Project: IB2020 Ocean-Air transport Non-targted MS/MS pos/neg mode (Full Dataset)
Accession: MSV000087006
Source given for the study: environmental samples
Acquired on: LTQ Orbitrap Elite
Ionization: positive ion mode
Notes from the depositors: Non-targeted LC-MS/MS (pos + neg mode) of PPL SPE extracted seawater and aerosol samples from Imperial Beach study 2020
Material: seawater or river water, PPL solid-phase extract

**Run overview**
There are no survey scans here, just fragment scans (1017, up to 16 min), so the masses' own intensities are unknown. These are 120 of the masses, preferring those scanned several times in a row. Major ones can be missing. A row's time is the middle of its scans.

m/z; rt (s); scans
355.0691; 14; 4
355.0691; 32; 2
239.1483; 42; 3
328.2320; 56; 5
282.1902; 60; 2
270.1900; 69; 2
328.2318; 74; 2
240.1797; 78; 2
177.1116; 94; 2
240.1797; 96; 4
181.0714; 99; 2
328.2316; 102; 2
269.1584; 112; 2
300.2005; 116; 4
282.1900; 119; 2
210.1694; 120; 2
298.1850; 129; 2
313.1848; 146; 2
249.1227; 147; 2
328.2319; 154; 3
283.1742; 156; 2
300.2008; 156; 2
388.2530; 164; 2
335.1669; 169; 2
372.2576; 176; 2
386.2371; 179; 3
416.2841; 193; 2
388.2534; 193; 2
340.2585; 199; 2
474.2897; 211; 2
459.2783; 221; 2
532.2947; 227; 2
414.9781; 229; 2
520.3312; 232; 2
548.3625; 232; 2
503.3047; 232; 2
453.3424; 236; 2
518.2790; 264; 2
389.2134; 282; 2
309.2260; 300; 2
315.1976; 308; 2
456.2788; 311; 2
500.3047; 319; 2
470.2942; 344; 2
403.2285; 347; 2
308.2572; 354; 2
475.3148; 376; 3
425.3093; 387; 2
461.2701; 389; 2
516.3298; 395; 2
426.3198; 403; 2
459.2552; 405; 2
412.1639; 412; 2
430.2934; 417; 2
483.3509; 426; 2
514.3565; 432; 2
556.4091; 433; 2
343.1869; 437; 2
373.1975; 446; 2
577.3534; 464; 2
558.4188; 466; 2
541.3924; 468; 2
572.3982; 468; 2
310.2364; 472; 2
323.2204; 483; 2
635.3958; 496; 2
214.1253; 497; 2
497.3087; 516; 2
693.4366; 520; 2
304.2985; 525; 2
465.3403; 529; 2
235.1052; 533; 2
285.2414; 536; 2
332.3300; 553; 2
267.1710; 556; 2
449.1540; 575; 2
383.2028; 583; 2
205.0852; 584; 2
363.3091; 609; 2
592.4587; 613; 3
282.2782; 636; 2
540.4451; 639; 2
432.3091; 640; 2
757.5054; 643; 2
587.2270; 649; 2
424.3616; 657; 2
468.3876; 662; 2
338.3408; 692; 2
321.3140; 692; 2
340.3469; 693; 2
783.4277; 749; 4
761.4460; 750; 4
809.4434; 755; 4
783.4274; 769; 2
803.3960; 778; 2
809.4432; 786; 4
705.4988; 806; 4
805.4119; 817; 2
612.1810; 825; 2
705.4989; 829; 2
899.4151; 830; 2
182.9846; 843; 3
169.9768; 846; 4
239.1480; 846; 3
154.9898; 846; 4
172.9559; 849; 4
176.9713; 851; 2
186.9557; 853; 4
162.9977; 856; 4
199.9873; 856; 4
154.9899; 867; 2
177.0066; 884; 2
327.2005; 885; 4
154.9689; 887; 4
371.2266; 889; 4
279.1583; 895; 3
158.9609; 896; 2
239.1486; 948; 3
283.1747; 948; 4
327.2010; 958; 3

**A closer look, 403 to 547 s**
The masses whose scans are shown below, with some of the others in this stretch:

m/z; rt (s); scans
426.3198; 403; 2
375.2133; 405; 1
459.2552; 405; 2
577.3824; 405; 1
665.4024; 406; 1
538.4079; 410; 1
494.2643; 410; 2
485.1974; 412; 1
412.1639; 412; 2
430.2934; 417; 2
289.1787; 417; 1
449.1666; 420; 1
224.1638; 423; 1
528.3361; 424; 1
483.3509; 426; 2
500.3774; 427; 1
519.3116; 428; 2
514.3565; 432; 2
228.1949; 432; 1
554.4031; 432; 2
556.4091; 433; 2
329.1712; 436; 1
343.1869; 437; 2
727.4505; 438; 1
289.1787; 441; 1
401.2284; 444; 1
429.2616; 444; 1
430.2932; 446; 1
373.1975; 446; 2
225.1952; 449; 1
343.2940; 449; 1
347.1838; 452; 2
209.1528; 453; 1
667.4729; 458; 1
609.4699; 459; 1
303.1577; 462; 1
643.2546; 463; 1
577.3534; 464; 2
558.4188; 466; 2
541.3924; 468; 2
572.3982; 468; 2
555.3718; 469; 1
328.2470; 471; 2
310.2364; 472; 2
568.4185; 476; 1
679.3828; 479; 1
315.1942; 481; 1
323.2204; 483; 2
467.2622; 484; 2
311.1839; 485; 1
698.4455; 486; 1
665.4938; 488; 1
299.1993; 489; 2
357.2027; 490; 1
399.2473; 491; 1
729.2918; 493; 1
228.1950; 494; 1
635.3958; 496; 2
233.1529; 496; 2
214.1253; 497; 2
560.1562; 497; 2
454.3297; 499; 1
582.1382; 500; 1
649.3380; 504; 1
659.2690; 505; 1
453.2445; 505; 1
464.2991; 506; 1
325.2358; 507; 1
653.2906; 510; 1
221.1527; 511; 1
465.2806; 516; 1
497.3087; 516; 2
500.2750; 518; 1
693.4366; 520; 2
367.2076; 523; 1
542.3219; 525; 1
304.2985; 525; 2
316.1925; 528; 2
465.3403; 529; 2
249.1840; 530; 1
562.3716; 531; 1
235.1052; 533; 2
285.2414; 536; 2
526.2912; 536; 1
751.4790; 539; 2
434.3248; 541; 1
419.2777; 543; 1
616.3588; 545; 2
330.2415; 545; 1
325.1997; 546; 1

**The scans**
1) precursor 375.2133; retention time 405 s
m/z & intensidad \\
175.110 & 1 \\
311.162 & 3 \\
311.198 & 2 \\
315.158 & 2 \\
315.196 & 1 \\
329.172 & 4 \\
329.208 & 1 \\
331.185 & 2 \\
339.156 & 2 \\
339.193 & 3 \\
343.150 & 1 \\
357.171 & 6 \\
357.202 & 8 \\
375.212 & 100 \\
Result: Precursor loses H2O to 357.202. Assigned product ions: 357.202 C20H30NaO4+, 331.185 C18H28NaO4+, 175.110 C12H15O+. Tentative composition C20H32NaO5+.

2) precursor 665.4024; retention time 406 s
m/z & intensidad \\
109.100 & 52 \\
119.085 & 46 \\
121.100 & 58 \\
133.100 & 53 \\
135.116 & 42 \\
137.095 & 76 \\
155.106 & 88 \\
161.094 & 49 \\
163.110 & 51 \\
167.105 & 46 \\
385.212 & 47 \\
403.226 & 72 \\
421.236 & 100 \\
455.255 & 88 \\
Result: Tentative composition C40H57O8+. Estimated probability 0.79.

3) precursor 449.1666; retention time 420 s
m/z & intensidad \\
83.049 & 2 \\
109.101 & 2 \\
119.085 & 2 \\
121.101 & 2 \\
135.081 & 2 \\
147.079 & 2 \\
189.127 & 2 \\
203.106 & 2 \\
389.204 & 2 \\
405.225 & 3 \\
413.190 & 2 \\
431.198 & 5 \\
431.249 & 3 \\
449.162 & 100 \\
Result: Precursor loses HCl to 413.190. Small ions: 121.101 C9H13+, 119.085 C9H11+, 109.101 C8H13+, 83.049 C5H7O+.

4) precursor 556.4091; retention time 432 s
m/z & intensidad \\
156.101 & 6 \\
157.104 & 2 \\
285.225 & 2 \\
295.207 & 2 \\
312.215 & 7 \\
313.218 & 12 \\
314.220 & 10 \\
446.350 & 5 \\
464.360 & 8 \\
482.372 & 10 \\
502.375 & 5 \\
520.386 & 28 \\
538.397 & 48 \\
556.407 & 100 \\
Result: Precursor loses H2O to 538.397, 2 H2O to 520.386, 3 H2O to 502.375. Fragments: 538.397 C33H52N3O3+, 520.386 C33H50N3O2+. Tentative composition C33H54N3O4+. Estimated probability 0.59.

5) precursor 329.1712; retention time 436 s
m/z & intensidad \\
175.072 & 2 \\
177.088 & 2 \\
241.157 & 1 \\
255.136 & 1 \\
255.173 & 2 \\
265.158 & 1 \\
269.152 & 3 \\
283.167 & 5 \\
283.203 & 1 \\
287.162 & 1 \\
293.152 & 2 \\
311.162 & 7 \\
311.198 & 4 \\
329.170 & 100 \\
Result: Tentative composition C13H30O7P+. Possibly formed in the source.

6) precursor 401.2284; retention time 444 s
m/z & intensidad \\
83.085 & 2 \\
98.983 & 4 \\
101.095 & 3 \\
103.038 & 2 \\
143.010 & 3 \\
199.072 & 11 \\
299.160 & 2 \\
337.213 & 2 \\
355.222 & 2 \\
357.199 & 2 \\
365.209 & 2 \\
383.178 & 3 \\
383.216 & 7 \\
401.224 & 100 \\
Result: Precursor loses H2O to 383.216, CH2O2 to 355.222. Tentative formulas, best first: C17H38O8P+ 0.72; C22H34NaO5+ 0.20. If right, neutral C17H37O8P, [M+H]+. If C17H38O8P+: assigned ions: 383.216 C17H36O7P+, 355.222 C16H36O6P+, 199.072 C6H16O5P+, 143.010 C2H8O5P+, 101.095 C6H13O+, 98.983 H4O4P+.

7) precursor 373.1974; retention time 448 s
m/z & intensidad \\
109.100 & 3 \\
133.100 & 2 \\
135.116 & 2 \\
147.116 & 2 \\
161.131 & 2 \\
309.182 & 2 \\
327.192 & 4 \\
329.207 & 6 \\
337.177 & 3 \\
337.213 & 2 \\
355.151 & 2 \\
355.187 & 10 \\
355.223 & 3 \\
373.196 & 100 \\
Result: Precursor loses CO2 to 329.207, CH2O2 to 327.192. Assigned product ions: 329.207 C19H30NaO3+, 161.131 C12H17+, 147.116 C11H15+, 135.116 C10H15+, 133.100 C10H13+, 109.100 C8H13+. Likely formula C20H30O5 ([M+Na]+, ion C20H30NaO5+). Estimated probability 0.74.

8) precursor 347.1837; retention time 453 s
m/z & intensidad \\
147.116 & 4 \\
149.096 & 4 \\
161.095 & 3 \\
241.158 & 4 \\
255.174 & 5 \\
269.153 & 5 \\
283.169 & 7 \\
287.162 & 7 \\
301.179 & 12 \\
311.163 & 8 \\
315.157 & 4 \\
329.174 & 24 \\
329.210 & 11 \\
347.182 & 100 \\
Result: Precursor loses CH4O to 315.157, 2 H2O to 311.163, C2H4O2 to 287.162. Assigned product ions: 315.157 C19H23O4+, 311.163 C20H23O3+, 287.162 C18H23O3+, 161.095 C11H13O+, 149.096 C10H13O+, 147.116 C11H15+. The ion is C20H27O5+.

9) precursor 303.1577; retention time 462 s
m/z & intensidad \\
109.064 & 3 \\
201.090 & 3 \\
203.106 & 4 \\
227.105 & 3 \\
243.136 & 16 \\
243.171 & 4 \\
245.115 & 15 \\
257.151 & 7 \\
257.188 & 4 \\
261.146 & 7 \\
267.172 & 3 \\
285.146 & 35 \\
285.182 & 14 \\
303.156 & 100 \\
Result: Fragment formulas: 285.146 C18H21O3+, 257.151 C17H21O2+, 245.115 C15H17O3+, 243.136 C16H19O2+. The ion is C18H23O4+. Estimated probability 1.00.

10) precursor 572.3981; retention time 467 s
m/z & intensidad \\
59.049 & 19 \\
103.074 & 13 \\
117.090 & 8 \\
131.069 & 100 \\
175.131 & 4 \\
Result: Assigned ions: 131.069 C6H11O3+, 59.049 C3H7O+. Likely formula C27H54O11 ([M+NH4]+, ion C27H58NO11+). Estimated probability 0.99.
Ranked candidates for C27H54O11 [M+NH4]+:
  10% CC(O)COC(C)COC(C)COC(C)COC(C)COC(C)COC(C)COC(C)COC(C)C(=O)O (in silico)
  8% CC(O)COC(C)COC(C)COC(C)C(=O)OC(C)COC(C)COC(C)COC(C)COC(C)CO
  7% CC(O)COC(C)COC(C)COC(C)COC(C)COC(C)COC(C)COC(C)COCCC(=O)O
  75% none of these

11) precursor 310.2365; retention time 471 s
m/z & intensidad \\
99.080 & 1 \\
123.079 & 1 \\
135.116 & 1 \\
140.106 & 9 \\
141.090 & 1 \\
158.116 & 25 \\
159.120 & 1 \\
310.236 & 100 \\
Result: Assigned product ions: 158.116 C8H16NO2+, 141.090 C8H13O2+, 140.106 C8H14NO+. The ion is C18H32NO3+. Estimated probability 0.99.

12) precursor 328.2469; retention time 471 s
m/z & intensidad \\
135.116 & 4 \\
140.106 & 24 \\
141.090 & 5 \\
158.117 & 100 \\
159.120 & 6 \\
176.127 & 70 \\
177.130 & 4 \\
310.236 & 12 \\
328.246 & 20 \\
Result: Fragments: 176.127 C8H18NO3+, 158.117 C8H16NO2+, 140.106 C8H14NO+. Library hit: C1(C)CCCCCCCC(=O)NC(CC(C)C)C(O)CC(=O)O1; C18H33NO4; [M+H]+.

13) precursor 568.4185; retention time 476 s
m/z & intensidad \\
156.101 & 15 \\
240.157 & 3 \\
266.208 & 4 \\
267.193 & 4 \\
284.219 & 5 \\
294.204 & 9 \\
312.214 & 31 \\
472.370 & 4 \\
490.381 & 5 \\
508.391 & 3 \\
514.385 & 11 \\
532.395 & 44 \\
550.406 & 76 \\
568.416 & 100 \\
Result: Precursor loses H2O to 550.406, 2 H2O to 532.395, 3 H2O to 514.385. Fragment formulas: 550.406 C32H56NO6+, 532.395 C32H54NO5+, 312.214 C17H30NO4+, 156.101 C8H14NO2+. Tentative composition C32H58NO7+. Estimated probability 0.75.

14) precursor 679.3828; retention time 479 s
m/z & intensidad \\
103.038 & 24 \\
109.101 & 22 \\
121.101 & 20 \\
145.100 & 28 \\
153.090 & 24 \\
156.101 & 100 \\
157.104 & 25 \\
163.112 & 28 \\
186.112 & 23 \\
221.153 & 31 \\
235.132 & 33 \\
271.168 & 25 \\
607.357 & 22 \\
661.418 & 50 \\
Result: Small ions: 156.101 C8H14NO2+, 153.090 C9H13O2+, 145.100 C11H13+, 103.038 C4H7O3+.

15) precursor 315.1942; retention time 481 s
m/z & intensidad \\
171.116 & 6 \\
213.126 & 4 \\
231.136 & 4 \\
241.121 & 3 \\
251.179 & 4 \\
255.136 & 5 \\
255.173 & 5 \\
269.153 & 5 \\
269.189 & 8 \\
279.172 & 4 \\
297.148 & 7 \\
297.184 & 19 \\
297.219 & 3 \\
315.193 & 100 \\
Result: Precursor loses 2 H2O to 279.172, CH2O2 to 269.189, C2H4O2 to 255.173. Assigned ions: 279.172 C20H23O+, 269.189 C19H25O+, 255.173 C18H23O+, 255.136 C17H19O2+, 213.126 C15H17O+, 171.116 C13H15+. The ion is C20H27O3+. Estimated probability 1.00.

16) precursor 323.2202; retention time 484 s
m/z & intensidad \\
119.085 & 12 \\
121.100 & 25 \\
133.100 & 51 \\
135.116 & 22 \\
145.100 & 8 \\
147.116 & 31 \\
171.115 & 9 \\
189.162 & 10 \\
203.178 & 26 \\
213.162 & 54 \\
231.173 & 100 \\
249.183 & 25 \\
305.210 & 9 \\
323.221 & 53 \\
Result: Peaks explained: 231.173 C16H23O+, 213.162 C16H21+, 147.116 C11H15+, 133.100 C10H13+. The ion is C19H31O4+. Estimated probability 1.00.

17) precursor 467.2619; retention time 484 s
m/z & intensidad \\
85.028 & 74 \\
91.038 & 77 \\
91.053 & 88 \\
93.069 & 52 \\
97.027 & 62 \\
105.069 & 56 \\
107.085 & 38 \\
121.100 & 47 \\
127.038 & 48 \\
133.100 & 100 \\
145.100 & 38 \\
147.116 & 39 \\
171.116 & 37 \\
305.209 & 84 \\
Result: Precursor loses C6H10O5 to 305.209. Fragments: 305.209 C19H29O3+, 133.100 C10H13+, 91.053 C7H7+, 91.038 C3H7O3+. Probably MGMG 16:4, C25H40O9, as [M+H-H2O]+. Estimated probability 0.78.

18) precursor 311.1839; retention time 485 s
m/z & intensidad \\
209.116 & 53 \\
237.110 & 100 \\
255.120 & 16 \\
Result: Tentative composition C17H27O5+. Estimated probability 0.83.

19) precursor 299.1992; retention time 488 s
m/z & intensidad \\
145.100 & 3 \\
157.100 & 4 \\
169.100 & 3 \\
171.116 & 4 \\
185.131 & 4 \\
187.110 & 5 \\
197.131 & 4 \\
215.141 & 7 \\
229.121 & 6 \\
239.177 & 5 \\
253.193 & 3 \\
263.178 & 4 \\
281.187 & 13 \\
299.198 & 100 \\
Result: Fragments: 281.187 C20H25O+, 229.121 C15H17O2+, 215.141 C15H19O+. The ion is C20H27O2+. Estimated probability 1.00.

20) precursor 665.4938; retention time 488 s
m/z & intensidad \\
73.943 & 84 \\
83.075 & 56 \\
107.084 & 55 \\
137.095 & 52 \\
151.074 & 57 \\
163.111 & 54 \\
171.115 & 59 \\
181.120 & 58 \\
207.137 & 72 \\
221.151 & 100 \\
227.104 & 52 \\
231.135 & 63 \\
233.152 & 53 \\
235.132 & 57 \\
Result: Tentative composition C37H70NaO8+. This spectrum alone may not be enough to confirm it. Estimated probability 0.61.

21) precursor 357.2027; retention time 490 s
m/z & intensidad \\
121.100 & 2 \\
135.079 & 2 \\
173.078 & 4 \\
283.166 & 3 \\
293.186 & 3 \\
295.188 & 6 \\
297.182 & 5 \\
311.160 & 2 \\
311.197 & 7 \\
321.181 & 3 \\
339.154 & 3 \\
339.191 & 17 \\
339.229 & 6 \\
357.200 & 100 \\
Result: Precursor loses H2O to 339.191, CH2O2 to 311.197, C2H4O2 to 297.182, CH2O2 + H2O to 293.186. Fragment formulas: 339.191 C20H28NaO3+, 311.197 C19H28NaO2+. Tentative composition C20H30NaO4+. Estimated probability 0.79.

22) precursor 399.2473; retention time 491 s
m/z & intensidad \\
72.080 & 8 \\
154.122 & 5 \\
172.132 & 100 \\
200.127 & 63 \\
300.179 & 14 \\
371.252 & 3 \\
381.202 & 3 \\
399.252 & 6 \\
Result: Fragments: 200.127 C10H18NO3+, 172.132 C9H18NO2+. Tentative composition C20H35N2O6+. Estimated probability 0.79.

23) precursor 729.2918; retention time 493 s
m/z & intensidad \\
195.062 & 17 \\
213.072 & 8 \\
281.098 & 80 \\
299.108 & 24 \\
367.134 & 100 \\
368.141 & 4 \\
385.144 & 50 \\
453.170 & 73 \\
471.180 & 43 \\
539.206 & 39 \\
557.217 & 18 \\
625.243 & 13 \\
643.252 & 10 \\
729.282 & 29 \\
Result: Peaks explained: 539.206 C24H36NaO12+, 471.180 C20H32NaO11+, 453.170 C20H30NaO10+, 385.144 C16H26NaO9+, 367.134 C16H24NaO8+, 281.098 C12H18NaO6+. Likely formula C32H50O17 ([M+Na]+, ion C32H50NaO17+). Estimated probability 0.99.
Ranked candidates for C32H50O17 [M+Na]+:
  23% CC(O)CC(=O)OC(C)CC(=O)OC(C)CC(=O)OC(C)CC(=O)OC(C)CC(=O)OC(C)CC(=O)OC(C)CC(=O)OC(C)CC(=O)O (in silico)
  77% none of these

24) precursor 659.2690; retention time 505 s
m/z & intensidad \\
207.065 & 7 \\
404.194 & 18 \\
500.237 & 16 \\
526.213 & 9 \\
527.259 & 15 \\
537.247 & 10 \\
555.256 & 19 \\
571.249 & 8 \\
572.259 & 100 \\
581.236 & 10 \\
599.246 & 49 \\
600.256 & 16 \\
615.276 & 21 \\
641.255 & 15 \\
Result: Precursor loses H2O to 641.255, C2H4O2 to 599.246. Fragment formulas: 615.276 C34H39N4O7+, 599.246 C33H35N4O7+. Tentative composition C35H39N4O9+. Estimated probability 0.82.

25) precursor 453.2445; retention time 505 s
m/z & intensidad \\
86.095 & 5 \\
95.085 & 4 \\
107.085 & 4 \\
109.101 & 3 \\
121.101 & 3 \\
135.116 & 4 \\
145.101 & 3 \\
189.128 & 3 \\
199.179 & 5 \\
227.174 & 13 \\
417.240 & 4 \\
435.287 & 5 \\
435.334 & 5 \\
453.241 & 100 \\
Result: Small ions: 135.116 C10H15+, 121.101 C9H13+, 86.095 C5H12N+.

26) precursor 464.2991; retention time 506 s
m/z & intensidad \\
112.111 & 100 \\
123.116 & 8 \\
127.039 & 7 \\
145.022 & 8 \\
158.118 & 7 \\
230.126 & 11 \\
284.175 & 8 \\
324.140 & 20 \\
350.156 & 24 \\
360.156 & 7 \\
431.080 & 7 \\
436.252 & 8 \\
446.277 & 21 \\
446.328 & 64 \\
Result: Small ions: 123.116 C9H15+, 112.111 C7H14N+.

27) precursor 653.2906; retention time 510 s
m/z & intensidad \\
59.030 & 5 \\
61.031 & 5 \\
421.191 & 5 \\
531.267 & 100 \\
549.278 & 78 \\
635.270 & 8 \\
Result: Fragments: 549.278 C31H42NaO7+, 531.267 C31H40NaO6+. Likely formula C34H46O11 ([M+Na]+, ion C34H46NaO11+). Estimated probability 0.92.

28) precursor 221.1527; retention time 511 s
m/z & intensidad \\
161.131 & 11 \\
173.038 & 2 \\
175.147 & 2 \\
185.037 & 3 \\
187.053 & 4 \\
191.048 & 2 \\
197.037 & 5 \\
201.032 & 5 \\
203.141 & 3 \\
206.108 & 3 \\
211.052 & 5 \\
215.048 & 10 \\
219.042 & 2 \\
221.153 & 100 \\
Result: Precursor loses H2O to 203.141, CH2O2 to 175.147, C2H4O2 to 161.131. Assigned ions: 203.141 C14H19O+, 161.131 C12H17+. Likely formula C14H20O2 ([M+H]+, ion C14H21O2+).

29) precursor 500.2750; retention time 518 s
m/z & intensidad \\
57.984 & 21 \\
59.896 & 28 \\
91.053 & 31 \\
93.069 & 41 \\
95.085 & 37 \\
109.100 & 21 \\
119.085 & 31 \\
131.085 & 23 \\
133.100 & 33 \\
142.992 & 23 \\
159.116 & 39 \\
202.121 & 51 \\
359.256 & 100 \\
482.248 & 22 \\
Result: Assigned product ions: 359.256 C23H35O3+, 202.121 C13H16NO+, 159.116 C12H15+, 133.100 C10H13+, 95.085 C7H11+, 93.069 C7H9+. lysophosphatidylethanolamine; LPE 20:5; C25H42NO7P; [M+H]+.

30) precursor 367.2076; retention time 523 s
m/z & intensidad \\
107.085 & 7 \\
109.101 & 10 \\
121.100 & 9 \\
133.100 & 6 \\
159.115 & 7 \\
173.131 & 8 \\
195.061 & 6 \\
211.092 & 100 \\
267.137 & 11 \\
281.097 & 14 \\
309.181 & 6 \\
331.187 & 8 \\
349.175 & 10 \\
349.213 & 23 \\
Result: Small ions: 173.131 C13H17+, 159.115 C12H15+, 121.100 C9H13+, 109.101 C8H13+, 107.085 C8H11+. Tentative formulas, best first: C18H32NaO6+ 0.10.

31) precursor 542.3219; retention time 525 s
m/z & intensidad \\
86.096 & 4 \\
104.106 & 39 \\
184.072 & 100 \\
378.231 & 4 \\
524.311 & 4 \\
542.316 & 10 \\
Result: Fragments: 184.072 C5H15NO4P+, 104.106 C5H14NO+. Fragments are those of a lysophosphatidylcholine. Mass fits LPC 20:5, C28H48NO7P, as [M+H]+.

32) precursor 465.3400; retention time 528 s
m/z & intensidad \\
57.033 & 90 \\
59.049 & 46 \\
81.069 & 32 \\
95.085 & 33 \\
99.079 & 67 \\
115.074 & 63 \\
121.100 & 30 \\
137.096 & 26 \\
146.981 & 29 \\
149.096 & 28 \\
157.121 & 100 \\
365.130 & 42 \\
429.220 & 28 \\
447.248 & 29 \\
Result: Likely formula C24H48O8 ([M+H]+, ion C24H49O8+). A better scan would help confirm this. Estimated probability 0.74.

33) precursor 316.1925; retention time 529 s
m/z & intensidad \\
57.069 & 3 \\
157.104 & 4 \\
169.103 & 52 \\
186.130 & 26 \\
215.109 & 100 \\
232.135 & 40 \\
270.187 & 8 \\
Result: Peaks explained: 215.109 C11H19O2S+, 169.103 C10H17S+. Likely formula C16H29NO3S ([M+H]+, ion C16H30NO3S+). Estimated probability 0.94.

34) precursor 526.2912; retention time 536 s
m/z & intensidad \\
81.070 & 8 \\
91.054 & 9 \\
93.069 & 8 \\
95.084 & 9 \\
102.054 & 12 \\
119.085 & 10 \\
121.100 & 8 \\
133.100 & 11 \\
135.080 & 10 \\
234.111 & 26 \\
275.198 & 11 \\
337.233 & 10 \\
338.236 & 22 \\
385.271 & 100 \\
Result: Fragment formulas: 385.271 C25H37O3+, 275.198 C18H27O2+, 234.111 C13H16NO3+, 133.100 C10H13+, 119.085 C9H11+, 102.054 C4H8NO2+. Fragments are those of a lysophosphatidylethanolamine. Mass fits LPE 22:6, C27H44NO7P, as [M+H]+.

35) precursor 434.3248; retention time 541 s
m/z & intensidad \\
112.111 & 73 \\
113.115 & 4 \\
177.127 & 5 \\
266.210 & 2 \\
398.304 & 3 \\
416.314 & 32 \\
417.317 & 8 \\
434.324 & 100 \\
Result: Fragments: 416.314 C26H42NO3+, 177.127 C12H17O+, 112.111 C7H14N+. The ion is C26H44NO4+. Estimated probability 1.00.

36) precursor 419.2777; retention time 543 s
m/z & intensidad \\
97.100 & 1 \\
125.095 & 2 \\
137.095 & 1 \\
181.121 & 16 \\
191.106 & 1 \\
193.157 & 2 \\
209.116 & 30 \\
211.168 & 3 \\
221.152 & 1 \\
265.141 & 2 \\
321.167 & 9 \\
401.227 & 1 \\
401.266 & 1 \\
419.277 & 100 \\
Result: Assigned ions: 321.167 C18H25O5+, 265.141 C15H21O4+, 211.168 C13H23O2+, 209.116 C12H17O3+, 181.121 C11H17O2+, 125.095 C8H13O+. The ion is C25H39O5+. Estimated probability 1.00.

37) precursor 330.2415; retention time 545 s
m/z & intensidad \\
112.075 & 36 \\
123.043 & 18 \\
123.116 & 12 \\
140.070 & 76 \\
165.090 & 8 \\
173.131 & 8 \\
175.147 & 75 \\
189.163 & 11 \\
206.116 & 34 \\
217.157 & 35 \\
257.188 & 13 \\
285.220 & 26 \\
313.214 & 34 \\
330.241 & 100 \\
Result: Assigned product ions: 175.147 C13H19+, 140.070 C7H10NO2+, 112.075 C6H10NO+. The ion is C21H32NO2+. Estimated probability 0.99.

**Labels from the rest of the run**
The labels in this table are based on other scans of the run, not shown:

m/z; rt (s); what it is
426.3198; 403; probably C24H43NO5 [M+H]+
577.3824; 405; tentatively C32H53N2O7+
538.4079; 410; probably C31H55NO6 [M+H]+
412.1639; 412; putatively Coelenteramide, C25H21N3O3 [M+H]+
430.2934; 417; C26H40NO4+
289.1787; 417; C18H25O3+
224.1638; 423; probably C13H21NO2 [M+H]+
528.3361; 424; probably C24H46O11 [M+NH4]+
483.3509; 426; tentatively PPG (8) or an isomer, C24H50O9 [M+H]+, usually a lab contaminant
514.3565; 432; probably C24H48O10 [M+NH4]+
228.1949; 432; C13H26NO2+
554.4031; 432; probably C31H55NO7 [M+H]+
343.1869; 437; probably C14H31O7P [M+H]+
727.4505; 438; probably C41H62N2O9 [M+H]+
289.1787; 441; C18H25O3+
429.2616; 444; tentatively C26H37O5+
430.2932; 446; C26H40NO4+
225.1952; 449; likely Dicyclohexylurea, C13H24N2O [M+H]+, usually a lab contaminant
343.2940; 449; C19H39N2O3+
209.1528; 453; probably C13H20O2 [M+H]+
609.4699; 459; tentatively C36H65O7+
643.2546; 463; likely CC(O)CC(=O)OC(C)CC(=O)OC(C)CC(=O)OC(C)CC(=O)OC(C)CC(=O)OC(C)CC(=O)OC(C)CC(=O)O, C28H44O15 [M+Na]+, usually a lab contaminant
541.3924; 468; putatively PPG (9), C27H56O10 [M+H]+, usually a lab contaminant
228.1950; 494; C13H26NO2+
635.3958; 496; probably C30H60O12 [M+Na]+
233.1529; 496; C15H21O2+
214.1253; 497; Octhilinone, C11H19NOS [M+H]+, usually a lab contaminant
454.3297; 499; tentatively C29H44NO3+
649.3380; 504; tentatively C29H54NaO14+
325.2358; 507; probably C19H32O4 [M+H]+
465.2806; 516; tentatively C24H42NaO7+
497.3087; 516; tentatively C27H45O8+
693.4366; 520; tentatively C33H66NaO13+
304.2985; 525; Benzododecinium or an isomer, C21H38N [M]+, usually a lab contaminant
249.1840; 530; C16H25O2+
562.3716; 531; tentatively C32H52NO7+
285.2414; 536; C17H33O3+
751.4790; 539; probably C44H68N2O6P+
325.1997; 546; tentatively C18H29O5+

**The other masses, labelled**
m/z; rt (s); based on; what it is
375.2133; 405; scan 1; tentatively C20H32NaO5+
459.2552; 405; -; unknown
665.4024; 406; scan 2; tentatively C40H57O8+
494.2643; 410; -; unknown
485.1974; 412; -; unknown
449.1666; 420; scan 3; unknown
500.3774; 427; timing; probably [M+NH4]+ of the molecule that gives 483.3509 (tentatively PPG (8) or an isomer), usually a lab contaminant
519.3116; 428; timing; probably [M+Na]+ of the molecule that gives 514.3565 (C24H48O10)
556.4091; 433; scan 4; tentatively C33H54N3O4+
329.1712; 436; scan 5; tentatively C13H30O7P+
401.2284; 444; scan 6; unknown
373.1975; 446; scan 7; probably C20H30O5 [M+Na]+
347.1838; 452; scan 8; probably C20H27O5+
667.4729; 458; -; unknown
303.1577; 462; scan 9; C18H23O4+
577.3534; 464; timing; probably [M+Na]+ of the molecule that gives 572.3982 (C27H54O11)
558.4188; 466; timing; probably [M+NH4]+ of the molecule that gives 541.3924 (putatively PPG (9)), usually a lab contaminant
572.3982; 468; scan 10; probably C27H54O11 [M+NH4]+
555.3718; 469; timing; probably [M+H]+ of the molecule that gives 572.3982 (C27H54O11)
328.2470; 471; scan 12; putatively CC(C)CC1NC(=O)CCCCCCCC(C)OC(=O)CC1O, C18H33NO4 [M+H]+
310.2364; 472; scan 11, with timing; probably [M+H-H2O]+ of the molecule that gives 328.2470 (putatively CC(C)CC1NC(=O)CCCCCCCC(C)OC(=O)CC1O)
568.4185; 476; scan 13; tentatively C32H58NO7+
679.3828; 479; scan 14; unknown
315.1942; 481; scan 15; C20H27O3+
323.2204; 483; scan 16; C19H31O4+
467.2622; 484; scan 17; likely MGMG 16:4, C25H40O9 [M+H-H2O]+
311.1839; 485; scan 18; tentatively C17H27O5+
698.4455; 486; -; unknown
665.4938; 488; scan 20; tentatively C37H70NaO8+
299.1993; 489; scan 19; C20H27O2+
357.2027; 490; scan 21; tentatively C20H30NaO4+
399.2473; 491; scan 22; tentatively C20H35N2O6+
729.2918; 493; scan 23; probably C32H50O17 [M+Na]+
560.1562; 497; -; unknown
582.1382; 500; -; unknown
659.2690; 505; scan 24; tentatively C35H39N4O9+
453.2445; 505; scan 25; unknown
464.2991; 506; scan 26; unknown
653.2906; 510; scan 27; probably C34H46O11 [M+Na]+
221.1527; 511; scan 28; probably C14H20O2 [M+H]+
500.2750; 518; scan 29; LPE 20:5, C25H42NO7P [M+H]+
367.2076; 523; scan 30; unknown
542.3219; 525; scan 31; LPC 20:5, C28H48NO7P [M+H]+
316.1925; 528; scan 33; probably C16H29NO3S [M+H]+
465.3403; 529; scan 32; probably C24H48O8 [M+H]+
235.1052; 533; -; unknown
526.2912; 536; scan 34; LPE 22:6, C27H44NO7P [M+H]+
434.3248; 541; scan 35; C26H44NO4+
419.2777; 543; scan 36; C25H39O5+
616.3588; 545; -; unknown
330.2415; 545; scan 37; C21H32NO2+

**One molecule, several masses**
- At 426 s, 2 masses probably come from one molecule, tentatively PPG (8) or an isomer (C24H50O9), usually a lab contaminant: 483.3509 [M+H]+ and 500.3774 [M+NH4]+.
- At 432 s, 2 masses probably come from one molecule, C24H48O10: 514.3565 [M+NH4]+ and 519.3116 [M+Na]+.
- At 468 s, 2 masses probably come from one molecule, putatively PPG (9) (C27H56O10), usually a lab contaminant: 541.3924 [M+H]+ and 558.4188 [M+NH4]+.
- At 468 s, 3 masses probably come from one molecule, C27H54O11: 572.3982 [M+NH4]+, 555.3718 [M+H]+ and 577.3534 [M+Na]+.
- At 471 s, 2 masses probably come from one molecule, putatively CC(C)CC1NC(=O)CCCCCCCC(C)OC(=O)CC1O (C18H33NO4): 328.2470 [M+H]+ and 310.2364 [M+H-H2O]+.